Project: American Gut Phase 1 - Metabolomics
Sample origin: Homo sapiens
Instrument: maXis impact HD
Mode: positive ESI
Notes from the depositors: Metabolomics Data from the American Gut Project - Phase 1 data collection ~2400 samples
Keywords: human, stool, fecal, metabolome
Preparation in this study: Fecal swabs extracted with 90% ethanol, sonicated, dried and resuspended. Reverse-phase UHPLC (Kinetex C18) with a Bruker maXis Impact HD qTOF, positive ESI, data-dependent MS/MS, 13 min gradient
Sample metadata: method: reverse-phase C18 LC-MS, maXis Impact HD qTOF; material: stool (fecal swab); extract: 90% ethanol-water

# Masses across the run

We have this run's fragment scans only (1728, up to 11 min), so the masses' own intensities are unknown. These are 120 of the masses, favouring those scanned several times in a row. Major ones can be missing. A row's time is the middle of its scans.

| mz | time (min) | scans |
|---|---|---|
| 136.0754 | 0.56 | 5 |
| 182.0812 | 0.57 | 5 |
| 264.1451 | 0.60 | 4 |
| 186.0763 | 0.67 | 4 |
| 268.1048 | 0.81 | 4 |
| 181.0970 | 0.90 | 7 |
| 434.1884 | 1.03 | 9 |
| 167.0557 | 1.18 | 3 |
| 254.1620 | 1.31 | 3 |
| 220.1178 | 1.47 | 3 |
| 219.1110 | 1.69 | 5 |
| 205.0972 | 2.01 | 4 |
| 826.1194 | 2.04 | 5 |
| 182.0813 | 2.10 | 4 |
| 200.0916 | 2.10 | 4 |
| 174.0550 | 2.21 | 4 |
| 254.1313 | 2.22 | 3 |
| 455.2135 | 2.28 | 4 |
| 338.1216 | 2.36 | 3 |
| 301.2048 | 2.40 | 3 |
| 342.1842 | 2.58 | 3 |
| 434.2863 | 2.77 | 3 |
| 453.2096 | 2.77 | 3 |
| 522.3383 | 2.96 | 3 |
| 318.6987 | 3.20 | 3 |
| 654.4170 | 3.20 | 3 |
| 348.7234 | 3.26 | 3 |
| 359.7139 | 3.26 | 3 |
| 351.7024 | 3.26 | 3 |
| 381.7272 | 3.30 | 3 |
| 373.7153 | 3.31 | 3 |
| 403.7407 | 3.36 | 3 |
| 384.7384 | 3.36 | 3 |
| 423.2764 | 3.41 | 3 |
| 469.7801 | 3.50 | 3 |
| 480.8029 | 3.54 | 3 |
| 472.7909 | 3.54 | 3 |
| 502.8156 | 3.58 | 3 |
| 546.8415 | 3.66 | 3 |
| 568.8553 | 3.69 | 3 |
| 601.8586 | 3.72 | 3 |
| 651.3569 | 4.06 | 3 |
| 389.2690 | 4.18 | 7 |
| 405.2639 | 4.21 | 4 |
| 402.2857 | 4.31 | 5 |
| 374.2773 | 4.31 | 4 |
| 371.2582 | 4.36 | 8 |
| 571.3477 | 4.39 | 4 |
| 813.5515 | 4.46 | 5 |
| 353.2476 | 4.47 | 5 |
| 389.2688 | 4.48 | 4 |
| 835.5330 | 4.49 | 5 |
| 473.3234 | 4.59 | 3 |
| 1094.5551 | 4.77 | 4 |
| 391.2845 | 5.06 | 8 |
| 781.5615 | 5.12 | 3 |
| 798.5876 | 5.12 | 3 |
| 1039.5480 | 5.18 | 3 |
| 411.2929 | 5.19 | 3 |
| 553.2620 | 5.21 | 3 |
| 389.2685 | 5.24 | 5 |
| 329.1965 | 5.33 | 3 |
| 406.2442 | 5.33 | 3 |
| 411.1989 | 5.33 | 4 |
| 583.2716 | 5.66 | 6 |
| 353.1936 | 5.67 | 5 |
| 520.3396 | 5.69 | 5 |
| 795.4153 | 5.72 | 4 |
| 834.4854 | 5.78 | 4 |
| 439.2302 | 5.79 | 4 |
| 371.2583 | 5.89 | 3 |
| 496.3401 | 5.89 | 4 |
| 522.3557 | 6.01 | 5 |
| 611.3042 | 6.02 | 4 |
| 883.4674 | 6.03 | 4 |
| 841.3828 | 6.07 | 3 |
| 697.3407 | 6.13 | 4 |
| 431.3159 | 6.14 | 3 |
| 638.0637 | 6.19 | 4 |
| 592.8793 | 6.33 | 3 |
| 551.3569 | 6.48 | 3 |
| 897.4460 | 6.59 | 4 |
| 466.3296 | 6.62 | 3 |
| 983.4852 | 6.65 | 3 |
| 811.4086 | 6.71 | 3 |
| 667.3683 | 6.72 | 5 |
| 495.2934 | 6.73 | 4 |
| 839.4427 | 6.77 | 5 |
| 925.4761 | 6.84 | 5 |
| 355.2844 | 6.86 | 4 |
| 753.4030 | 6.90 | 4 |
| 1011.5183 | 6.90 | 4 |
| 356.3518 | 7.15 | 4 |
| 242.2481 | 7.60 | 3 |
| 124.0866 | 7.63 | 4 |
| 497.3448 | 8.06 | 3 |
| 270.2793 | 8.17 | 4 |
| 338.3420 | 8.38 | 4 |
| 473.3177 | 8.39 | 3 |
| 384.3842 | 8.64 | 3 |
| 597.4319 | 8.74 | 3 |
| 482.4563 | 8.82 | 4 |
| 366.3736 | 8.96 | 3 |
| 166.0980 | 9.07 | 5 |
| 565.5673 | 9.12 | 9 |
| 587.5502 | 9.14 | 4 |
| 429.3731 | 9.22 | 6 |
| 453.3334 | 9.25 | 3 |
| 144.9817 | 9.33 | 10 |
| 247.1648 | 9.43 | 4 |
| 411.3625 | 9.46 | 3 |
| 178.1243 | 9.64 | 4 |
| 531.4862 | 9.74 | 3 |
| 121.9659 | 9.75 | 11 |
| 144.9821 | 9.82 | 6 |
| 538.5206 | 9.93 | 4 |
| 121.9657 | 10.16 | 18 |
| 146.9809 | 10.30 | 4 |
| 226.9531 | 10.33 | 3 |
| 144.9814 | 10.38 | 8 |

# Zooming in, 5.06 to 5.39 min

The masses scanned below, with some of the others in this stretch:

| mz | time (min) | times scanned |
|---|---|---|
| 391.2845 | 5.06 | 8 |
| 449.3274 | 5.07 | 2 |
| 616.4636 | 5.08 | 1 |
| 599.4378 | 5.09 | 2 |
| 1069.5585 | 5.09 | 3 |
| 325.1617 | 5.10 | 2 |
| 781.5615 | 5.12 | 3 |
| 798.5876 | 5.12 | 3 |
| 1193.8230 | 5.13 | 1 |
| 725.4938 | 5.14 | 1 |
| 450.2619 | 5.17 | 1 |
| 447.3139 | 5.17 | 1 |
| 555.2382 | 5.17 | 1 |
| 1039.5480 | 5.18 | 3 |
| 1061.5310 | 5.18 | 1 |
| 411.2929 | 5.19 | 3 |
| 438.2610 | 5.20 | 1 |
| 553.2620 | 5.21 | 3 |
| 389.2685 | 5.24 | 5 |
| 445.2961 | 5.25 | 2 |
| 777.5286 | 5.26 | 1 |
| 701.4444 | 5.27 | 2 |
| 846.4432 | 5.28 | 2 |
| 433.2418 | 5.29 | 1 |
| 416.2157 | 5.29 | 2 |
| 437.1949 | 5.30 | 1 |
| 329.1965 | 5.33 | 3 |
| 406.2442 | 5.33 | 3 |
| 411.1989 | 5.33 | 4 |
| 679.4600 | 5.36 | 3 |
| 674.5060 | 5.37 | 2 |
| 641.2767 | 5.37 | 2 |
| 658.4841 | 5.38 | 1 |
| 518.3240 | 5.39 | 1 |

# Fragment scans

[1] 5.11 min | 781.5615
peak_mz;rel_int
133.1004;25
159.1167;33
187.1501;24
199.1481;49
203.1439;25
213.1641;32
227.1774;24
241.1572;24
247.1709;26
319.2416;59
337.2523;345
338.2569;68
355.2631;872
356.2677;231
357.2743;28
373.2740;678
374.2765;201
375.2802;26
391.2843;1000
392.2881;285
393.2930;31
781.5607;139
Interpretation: Ion formula C48H77O8+; adduct and structure open. Likely class: Steroids and steroid derivatives.
Annotated peaks: 781.5607: C48H77O8+ (precursor); 391.2843: C24H39O4+; 373.2740: C24H37O3+; 355.2631: C24H35O2+; 337.2523: C24H33O+; 319.2416: C24H31+; 199.1481: C15H19+

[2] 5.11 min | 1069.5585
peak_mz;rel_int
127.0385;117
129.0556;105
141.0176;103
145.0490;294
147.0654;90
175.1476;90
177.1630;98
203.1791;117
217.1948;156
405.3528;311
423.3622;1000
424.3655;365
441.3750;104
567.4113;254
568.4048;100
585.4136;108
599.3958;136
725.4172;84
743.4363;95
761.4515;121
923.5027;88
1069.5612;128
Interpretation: [M+H]+ of C54H84O21; a weak lead is Soyasaponin bg, CC1=C(O)C(=O)CC(OC2CC(C)(C)CC3C4=CCC5C6(C)CCC(OC7OC(C(=O)O)C(O)C(O)C7OC7OC(CO)C(O)C(O)C7OC7OC(C)C(O)C(O)C7O)C(C)(CO)C6CCC5(C)C4(C)CCC23C)O1 or something close to it.
Annotated peaks: 1069.5612: C54H85O21+ (precursor); 761.4515: C35H69O17+; 743.4363: C42H63O11+; 725.4172: C31H65O18+; 423.3622: C30H47O+; 217.1948: C16H25+; 203.1791: C15H23+; 177.1630: C13H21+; 175.1476: C13H19+; 147.0654: C6H11O4+; 145.0490: C6H9O4+; 141.0176: C6H5O4+; 127.0385: C6H7O3+

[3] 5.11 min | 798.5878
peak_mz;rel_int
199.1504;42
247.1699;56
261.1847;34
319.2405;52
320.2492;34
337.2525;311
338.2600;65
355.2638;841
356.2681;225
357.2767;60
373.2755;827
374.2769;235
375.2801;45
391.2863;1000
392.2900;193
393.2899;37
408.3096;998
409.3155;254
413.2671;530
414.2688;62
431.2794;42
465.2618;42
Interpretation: Ion formula C48H80NO8+; adduct and structure open. This ion alone may not settle the call.
Annotated peaks: 431.2794: C26H39O5+; 413.2671: C26H37O4+; 408.3096: C24H42NO4+; 391.2863: C27H37NO+•; 373.2755: C27H35N+•; 357.2767: C24H37O2+; 355.2638: C24H35O2+; 337.2525: C24H33O+; 319.2405: C24H31+

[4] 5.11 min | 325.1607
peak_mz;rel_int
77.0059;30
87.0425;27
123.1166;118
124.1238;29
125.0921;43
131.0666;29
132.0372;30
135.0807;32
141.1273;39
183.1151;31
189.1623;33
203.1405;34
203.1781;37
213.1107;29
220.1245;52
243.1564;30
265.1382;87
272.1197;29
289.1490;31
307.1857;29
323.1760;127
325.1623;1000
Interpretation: Tentative composition C15H26NaO6+. This scan alone may not settle the call.

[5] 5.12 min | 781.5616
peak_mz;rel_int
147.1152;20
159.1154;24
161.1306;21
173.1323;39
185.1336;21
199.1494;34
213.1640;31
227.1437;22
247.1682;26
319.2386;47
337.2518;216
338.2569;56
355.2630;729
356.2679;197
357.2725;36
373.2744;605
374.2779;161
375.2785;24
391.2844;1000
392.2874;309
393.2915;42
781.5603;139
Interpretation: Ion formula C48H77O8+; adduct and structure open.
Annotated peaks: 781.5603: C48H77O8+ (precursor); 391.2844: C24H39O4+; 373.2744: C24H37O3+; 355.2630: C24H35O2+; 337.2518: C24H33O+

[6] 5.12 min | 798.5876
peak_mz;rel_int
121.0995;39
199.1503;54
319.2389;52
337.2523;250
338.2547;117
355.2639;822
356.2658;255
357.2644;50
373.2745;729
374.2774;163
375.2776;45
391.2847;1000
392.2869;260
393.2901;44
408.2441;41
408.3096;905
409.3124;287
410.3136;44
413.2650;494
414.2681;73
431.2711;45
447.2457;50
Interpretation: Ion formula C48H80NO8+; adduct and structure open. This ion alone may not settle the call.
Annotated peaks: 431.2711: C33H35+; 408.3096: C24H42NO4+; 391.2847: C24H39O4+; 373.2745: C27H35N+•; 337.2523: C24H33O+

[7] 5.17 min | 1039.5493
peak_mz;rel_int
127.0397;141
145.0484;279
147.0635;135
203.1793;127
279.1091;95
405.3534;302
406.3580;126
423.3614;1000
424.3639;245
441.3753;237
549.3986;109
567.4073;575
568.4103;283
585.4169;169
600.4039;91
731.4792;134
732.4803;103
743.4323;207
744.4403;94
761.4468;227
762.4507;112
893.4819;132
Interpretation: Likely 3-Rha(1-2)Ara(1-2)GluA-22-DDMP Soyasaponenol B (NMR), CC1=C(O)C(=O)CC(OC2CC(C)(C)CC3C4=CCC5C6(C)CCC(OC7OC(C(=O)O)C(O)C(O)C7OC7OCC(O)C(O)C7OC7OC(C)C(O)C(O)C7O)C(C)(CO)C6CCC5(C)C4(C)CCC23C)O1 or a close isomer (C53H82O20, [M+H]+). Likely class: Organooxygen compounds.
Annotated peaks: 761.4468: C42H65O12+; 743.4323: C42H63O11+; 732.4803: C42H68O10+•; 731.4792: C35H71O15+; 585.4169: C29H61O11+; 423.3614: C30H47O+; 203.1793: C15H23+; 145.0484: C6H9O4+

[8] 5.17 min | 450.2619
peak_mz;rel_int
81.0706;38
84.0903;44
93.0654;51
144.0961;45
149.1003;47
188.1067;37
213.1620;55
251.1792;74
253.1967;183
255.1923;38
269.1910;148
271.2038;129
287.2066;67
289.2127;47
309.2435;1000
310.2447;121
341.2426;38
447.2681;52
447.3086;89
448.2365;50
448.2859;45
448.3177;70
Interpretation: LPE 16:2, C21H40NO7P, [M+H]+; lysophosphatidylethanolamine by its class-specific fragments. Double-bond position and branching are not determined.
Annotated peaks: 251.1792: C19H23+

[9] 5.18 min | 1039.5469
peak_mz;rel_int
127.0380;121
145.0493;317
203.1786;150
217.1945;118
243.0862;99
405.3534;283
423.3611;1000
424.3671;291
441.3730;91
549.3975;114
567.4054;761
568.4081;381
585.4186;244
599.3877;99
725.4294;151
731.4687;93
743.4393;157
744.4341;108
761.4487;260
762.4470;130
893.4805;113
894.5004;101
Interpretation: Likely 3-Rha(1-2)Ara(1-2)GluA-22-DDMP Soyasaponenol B (NMR), CC1=C(O)C(=O)CC(OC2CC(C)(C)CC3C4=CCC5C6(C)CCC(OC7OC(C(=O)O)C(O)C(O)C7OC7OCC(O)C(O)C7OC7OC(C)C(O)C(O)C7O)C(C)(CO)C6CCC5(C)C4(C)CCC23C)O1 or a close isomer (C53H82O20, [M+H]+).
Annotated peaks: 761.4487: C35H69O17+; 743.4393: C35H67O16+; 731.4687: C42H67O10+; 725.4294: C35H65O15+; 585.4186: C29H61O11+; 441.3730: C30H49O2+; 423.3611: C30H47O+; 243.0862: C11H15O6+; 217.1945: C16H25+; 203.1786: C15H23+; 145.0493: C6H9O4+; 127.0380: C6H7O3+

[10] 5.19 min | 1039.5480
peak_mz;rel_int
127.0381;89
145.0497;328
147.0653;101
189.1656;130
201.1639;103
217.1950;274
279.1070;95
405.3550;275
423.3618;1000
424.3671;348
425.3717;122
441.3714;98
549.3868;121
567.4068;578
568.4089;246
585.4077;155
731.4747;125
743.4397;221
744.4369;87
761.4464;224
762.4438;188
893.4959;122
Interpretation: Likely 3-Rha(1-2)Ara(1-2)GluA-22-DDMP Soyasaponenol B (NMR), CC1=C(O)C(=O)CC(OC2CC(C)(C)CC3C4=CCC5C6(C)CCC(OC7OC(C(=O)O)C(O)C(O)C7OC7OCC(O)C(O)C7OC7OC(C)C(O)C(O)C7O)C(C)(CO)C6CCC5(C)C4(C)CCC23C)O1 or a close isomer (C53H82O20, [M+H]+). Likely class: Organooxygen compounds.
Annotated peaks: 761.4464: C42H65O12+; 743.4397: C35H67O16+; 731.4747: C35H71O15+; 441.3714: C30H49O2+; 423.3618: C30H47O+; 405.3550: C23H49O5+; 279.1070: C11H19O8+; 217.1950: C16H25+; 201.1639: C15H21+; 147.0653: C6H11O4+; 145.0497: C6H9O4+; 127.0381: C6H7O3+

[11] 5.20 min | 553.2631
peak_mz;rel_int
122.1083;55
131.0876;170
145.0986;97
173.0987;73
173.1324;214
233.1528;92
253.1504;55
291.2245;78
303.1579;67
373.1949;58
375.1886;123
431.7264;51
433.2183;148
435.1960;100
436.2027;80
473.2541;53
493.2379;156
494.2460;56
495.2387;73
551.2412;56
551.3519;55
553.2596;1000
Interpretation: Ion formula C26H42NaO11+; adduct and structure open. This scan alone may not settle the call.

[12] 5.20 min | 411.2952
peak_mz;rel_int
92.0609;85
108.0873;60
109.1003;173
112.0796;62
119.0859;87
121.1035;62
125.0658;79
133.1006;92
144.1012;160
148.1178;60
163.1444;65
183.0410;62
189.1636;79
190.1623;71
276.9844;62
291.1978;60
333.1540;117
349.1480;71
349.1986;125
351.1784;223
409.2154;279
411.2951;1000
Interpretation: By mass alone: 133.1006 C10H13+, 119.0859 C9H11+, 109.1003 C8H13+. No formula scored well. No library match.

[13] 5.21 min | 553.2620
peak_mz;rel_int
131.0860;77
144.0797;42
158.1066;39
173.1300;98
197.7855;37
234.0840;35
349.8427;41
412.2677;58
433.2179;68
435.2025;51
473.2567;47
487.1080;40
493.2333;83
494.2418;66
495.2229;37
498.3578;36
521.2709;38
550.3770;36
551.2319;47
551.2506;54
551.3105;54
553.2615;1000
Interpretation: Tentative composition C26H42NaO11+.

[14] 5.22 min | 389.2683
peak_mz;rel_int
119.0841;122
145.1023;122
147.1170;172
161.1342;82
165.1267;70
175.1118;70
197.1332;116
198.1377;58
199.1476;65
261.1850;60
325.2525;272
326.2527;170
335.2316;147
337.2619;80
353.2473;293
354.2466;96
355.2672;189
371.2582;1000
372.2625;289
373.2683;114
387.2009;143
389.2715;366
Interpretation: Ion formula C24H37O4+; adduct and structure open. Likely class: Steroids and steroid derivatives. This scan alone may not settle the call.
Candidates, with the chance of each: 0.20 CC(CCC(=O)O)C1CCC2C3C(O)C(O)C4CC(O)CCC4(C)C3CC(O)C12C as [M+H-2H2O]+; 0.08 3,12-Diketocholanic acid, CC(CCC(=O)O)C1CCC2C3CCC4CC(=O)CCC4(C)C3CC(=O)C12C as [M+H]+; 0.05 7-Ketodeoxycholic acid, CC(CCC(=O)O)C1CCC2C3C(=O)CC4CC(O)CCC4(C)C3CC(O)C12C as [M+H-H2O]+; 0.04 3beta,7alpha,12alpha-Trihydroxychol-5-en-24-oic Acid, CC(CCC(=O)O)C1CCC2C3C(O)C=C4CC(O)CCC4(C)C3CC(O)C12C as [M+H-H2O]+; 0.63 not listed
Annotated peaks: 389.2715: C24H37O4+ (precursor); 371.2582: C24H35O3+; 353.2473: C24H33O2+; 325.2525: C23H33O+; 261.1850: C17H25O2+; 199.1476: C15H19+; 175.1118: C12H15O+; 165.1267: C11H17O+; 147.1170: C11H15+

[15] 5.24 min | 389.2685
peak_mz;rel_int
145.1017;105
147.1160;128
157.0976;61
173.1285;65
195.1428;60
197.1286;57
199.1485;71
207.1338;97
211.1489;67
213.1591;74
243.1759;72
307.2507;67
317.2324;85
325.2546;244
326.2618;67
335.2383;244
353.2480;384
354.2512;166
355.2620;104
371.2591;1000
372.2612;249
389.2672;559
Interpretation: Ion formula C24H37O4+; adduct and structure open. This scan alone may not settle the call.

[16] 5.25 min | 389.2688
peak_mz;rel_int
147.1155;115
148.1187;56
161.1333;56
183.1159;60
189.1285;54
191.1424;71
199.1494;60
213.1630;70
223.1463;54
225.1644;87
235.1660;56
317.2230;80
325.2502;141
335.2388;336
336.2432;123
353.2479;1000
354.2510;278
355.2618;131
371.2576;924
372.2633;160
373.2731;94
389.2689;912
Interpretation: Ion formula C24H37O4+; adduct and structure open. Likely class: Steroids and steroid derivatives.
Candidates, with the chance of each: 0.04 3beta-Hydroxy-11-oxo-5beta-chol-8-en-24-oic Acid, CC(CCC(=O)O)C1CCC2C3=C(C(=O)CC21C)C1(C)CCC(O)CC1CC3 as [M+H]+; 0.04 3,12-Diketocholanic acid, CC(CCC(=O)O)C1CCC2C3CCC4CC(=O)CCC4(C)C3CC(=O)C12C as [M+H]+; 0.03 3beta,7alpha,12alpha-Trihydroxychol-5-en-24-oic Acid, CC(CCC(=O)O)C1CCC2C3C(O)C=C4CC(O)CCC4(C)C3CC(O)C12C as [M+H-H2O]+; 0.89 not listed
Annotated peaks: 389.2689: C24H37O4+ (precursor); 371.2576: C24H35O3+; 353.2479: C24H33O2+; 213.1630: C16H21+; 191.1424: C13H19O+; 183.1159: C14H15+; 147.1155: C11H15+

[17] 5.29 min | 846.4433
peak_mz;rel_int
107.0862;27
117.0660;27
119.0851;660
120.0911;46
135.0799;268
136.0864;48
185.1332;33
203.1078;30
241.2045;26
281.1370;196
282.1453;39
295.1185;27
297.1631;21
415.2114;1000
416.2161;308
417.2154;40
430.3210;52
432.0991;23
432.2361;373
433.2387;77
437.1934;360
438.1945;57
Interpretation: By mass alone: 135.0799 C9H11O+, 119.0851 C9H11+. No formula scored well. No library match.

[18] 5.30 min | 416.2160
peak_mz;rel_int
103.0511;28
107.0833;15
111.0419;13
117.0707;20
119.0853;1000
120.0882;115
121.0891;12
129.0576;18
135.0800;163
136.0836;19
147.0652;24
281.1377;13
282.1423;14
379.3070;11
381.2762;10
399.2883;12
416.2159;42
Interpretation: By mass alone: 135.0800 C9H11O+, 119.0853 C9H11+. Formula candidates: C20H31N3NaO5+, score 0.08. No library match.

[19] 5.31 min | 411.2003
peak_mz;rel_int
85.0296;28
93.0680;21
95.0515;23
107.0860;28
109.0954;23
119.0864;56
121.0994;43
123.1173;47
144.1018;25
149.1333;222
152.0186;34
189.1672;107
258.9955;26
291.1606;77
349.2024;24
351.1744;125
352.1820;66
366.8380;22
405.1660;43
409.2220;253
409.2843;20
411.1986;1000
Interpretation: Tentative composition C19H32NaO8+. This scan alone may not settle the call.

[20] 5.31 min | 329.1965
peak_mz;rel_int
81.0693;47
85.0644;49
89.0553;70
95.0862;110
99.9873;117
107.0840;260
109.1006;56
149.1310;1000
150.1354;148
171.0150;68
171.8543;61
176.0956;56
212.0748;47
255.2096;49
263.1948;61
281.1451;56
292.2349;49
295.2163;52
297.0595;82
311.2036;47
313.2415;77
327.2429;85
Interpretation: Tentative composition C17H29O6+. This scan alone may not settle the call. Some main peaks are unassigned, so the spectrum may be mixed.

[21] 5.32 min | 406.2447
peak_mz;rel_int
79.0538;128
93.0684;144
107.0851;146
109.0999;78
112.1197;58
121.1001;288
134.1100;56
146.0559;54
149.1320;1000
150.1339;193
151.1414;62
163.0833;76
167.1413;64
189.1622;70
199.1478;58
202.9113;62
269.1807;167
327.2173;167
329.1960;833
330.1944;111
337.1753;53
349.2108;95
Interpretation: Ion C19H36NO8+, likely [M+NH4]+ of C19H32O8; structure open. Likely class: Carboxylic acids and derivatives.
Annotated peaks: 329.1960: C17H29O6+; 199.1478: C15H19+; 149.1320: C11H17+; 121.1001: C9H13+; 109.0999: C8H13+; 107.0851: C8H11+; 79.0538: C6H7+

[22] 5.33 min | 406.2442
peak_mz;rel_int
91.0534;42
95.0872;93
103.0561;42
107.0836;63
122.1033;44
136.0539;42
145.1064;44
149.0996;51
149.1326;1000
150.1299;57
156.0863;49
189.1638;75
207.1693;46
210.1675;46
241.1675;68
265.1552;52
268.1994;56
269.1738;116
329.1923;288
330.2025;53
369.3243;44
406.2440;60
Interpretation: Ion C19H36NO8+, likely [M+NH4]+ of C19H32O8; structure open. This scan alone may not settle the call.
Candidates for C19H32O8 [M+NH4]+, with the chance of each: 0.10 CCC=CCC1C(CC(=O)OC)CCC1OC1OC(CO)C(O)C(O)C1O; 0.04 CCC=CCC1CCCC(C(=O)OC)C1OC1OC(CO)C(O)C(O)C1O; 0.03 Rehmaionoside C, CC(=O)C=CC1(O)C(C)(C)CCCC1(C)OC1OC(CO)C(O)C(O)C1O; 0.83 not listed
Annotated peaks: 406.2440: C19H36NO8+ (precursor); 269.1738: C15H25O4+; 189.1638: C14H21+; 149.1326: C11H17+; 91.0534: C7H7+

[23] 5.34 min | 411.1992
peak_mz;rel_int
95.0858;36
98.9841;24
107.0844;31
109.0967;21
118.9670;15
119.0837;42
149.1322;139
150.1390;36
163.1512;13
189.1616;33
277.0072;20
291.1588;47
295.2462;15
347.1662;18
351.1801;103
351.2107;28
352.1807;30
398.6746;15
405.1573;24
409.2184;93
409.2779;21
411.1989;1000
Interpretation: Appears at about the same time as scan 21, and the two masses fit one molecule, C19H32O8, as [M+NH4]+ there and [M+Na]+ here. That would make the ion C19H32NaO8+.
Annotated peaks: 411.1989: C19H32NaO8+ (precursor); 351.1801: C19H27O6+; 347.1662: C14H28NaO8+; 291.1588: C17H23O4+; 149.1322: C11H17+; 107.0844: C8H11+; 95.0858: C7H11+

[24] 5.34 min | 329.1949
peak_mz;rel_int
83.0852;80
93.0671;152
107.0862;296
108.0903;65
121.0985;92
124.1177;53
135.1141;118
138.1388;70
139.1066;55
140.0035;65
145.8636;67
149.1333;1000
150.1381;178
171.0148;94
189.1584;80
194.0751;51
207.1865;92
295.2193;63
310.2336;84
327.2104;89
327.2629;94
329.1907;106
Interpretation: Tentative composition C17H29O6+. This scan alone may not settle the call.

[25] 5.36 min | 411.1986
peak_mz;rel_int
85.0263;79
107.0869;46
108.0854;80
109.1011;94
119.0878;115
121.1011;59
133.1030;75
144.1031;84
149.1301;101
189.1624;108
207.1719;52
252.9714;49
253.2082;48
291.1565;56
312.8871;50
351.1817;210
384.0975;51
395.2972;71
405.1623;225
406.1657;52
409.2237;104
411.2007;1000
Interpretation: Appears at about the same time as scan 21, and the two masses fit one molecule, C19H32O8, as [M+NH4]+ there and [M+Na]+ here. Going by this scan only: By mass alone: 121.1011 C9H13+, 109.1011 C8H13+. No formula scored well. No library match.

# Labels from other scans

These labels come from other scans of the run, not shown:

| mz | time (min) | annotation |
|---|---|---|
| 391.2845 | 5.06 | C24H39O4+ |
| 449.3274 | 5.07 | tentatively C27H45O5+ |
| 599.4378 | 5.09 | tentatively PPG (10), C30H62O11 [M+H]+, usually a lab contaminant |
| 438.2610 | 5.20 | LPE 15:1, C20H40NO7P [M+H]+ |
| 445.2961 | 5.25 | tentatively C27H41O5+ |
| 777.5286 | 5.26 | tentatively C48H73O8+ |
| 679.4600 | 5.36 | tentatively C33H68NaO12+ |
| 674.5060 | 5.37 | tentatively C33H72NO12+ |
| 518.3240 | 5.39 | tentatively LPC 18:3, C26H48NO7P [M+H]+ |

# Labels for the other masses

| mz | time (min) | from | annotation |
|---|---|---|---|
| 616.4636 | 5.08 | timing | probably [M+NH4]+ of the molecule that gives 599.4378 (tentatively PPG (10)), usually a lab contaminant |
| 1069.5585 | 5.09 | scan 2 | tentatively Soyasaponin bg or an isomer, C54H84O21 [M+H]+ |
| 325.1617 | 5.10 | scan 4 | tentatively C15H26NaO6+ |
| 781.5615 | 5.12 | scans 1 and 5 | C48H77O8+ |
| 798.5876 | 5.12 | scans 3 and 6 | probably C48H80NO8+ |
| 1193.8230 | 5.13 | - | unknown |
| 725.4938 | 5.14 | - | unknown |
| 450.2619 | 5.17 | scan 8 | LPE 16:2, C21H40NO7P [M+H]+ |
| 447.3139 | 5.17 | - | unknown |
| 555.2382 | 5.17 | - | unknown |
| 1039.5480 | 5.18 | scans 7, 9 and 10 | likely 3-Rha(1-2)Ara(1-2)GluA-22-DDMP Soyasaponenol B (NMR) or an isomer, C53H82O20 [M+H]+ |
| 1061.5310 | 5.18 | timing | probably [M+Na]+ of the molecule that gives 1039.5480 (C53H82O20) |
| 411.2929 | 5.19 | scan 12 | unknown |
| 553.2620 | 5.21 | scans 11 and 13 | probably C26H42NaO11+ |
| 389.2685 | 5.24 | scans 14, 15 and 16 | probably C24H37O4+ |
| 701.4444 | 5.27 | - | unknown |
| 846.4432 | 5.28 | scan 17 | unknown |
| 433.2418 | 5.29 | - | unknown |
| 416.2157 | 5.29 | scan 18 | unknown |
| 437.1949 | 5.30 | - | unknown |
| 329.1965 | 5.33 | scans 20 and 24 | tentatively C17H29O6+ (the spectrum may be mixed) |
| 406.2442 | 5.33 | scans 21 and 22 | probably C19H32O8 [M+NH4]+ |
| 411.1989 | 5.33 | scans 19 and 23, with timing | probably [M+Na]+ of the molecule that gives 406.2442 (C19H32O8) |
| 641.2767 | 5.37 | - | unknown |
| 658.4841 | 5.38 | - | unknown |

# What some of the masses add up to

- At 5.09 min, 2 masses probably come from one molecule, tentatively PPG (10) (C30H62O11), usually a lab contaminant: 599.4378 [M+H]+ and 616.4636 [M+NH4]+.
- At 5.18 min, 2 masses probably come from one molecule, likely 3-Rha(1-2)Ara(1-2)GluA-22-DDMP Soyasaponenol B (NMR) or an isomer (C53H82O20): 1039.5480 [M+H]+ and 1061.5310 [M+Na]+.
- At 5.33 min, 2 masses probably come from one molecule, C19H32O8: 406.2442 [M+NH4]+ and 411.1989 [M+Na]+.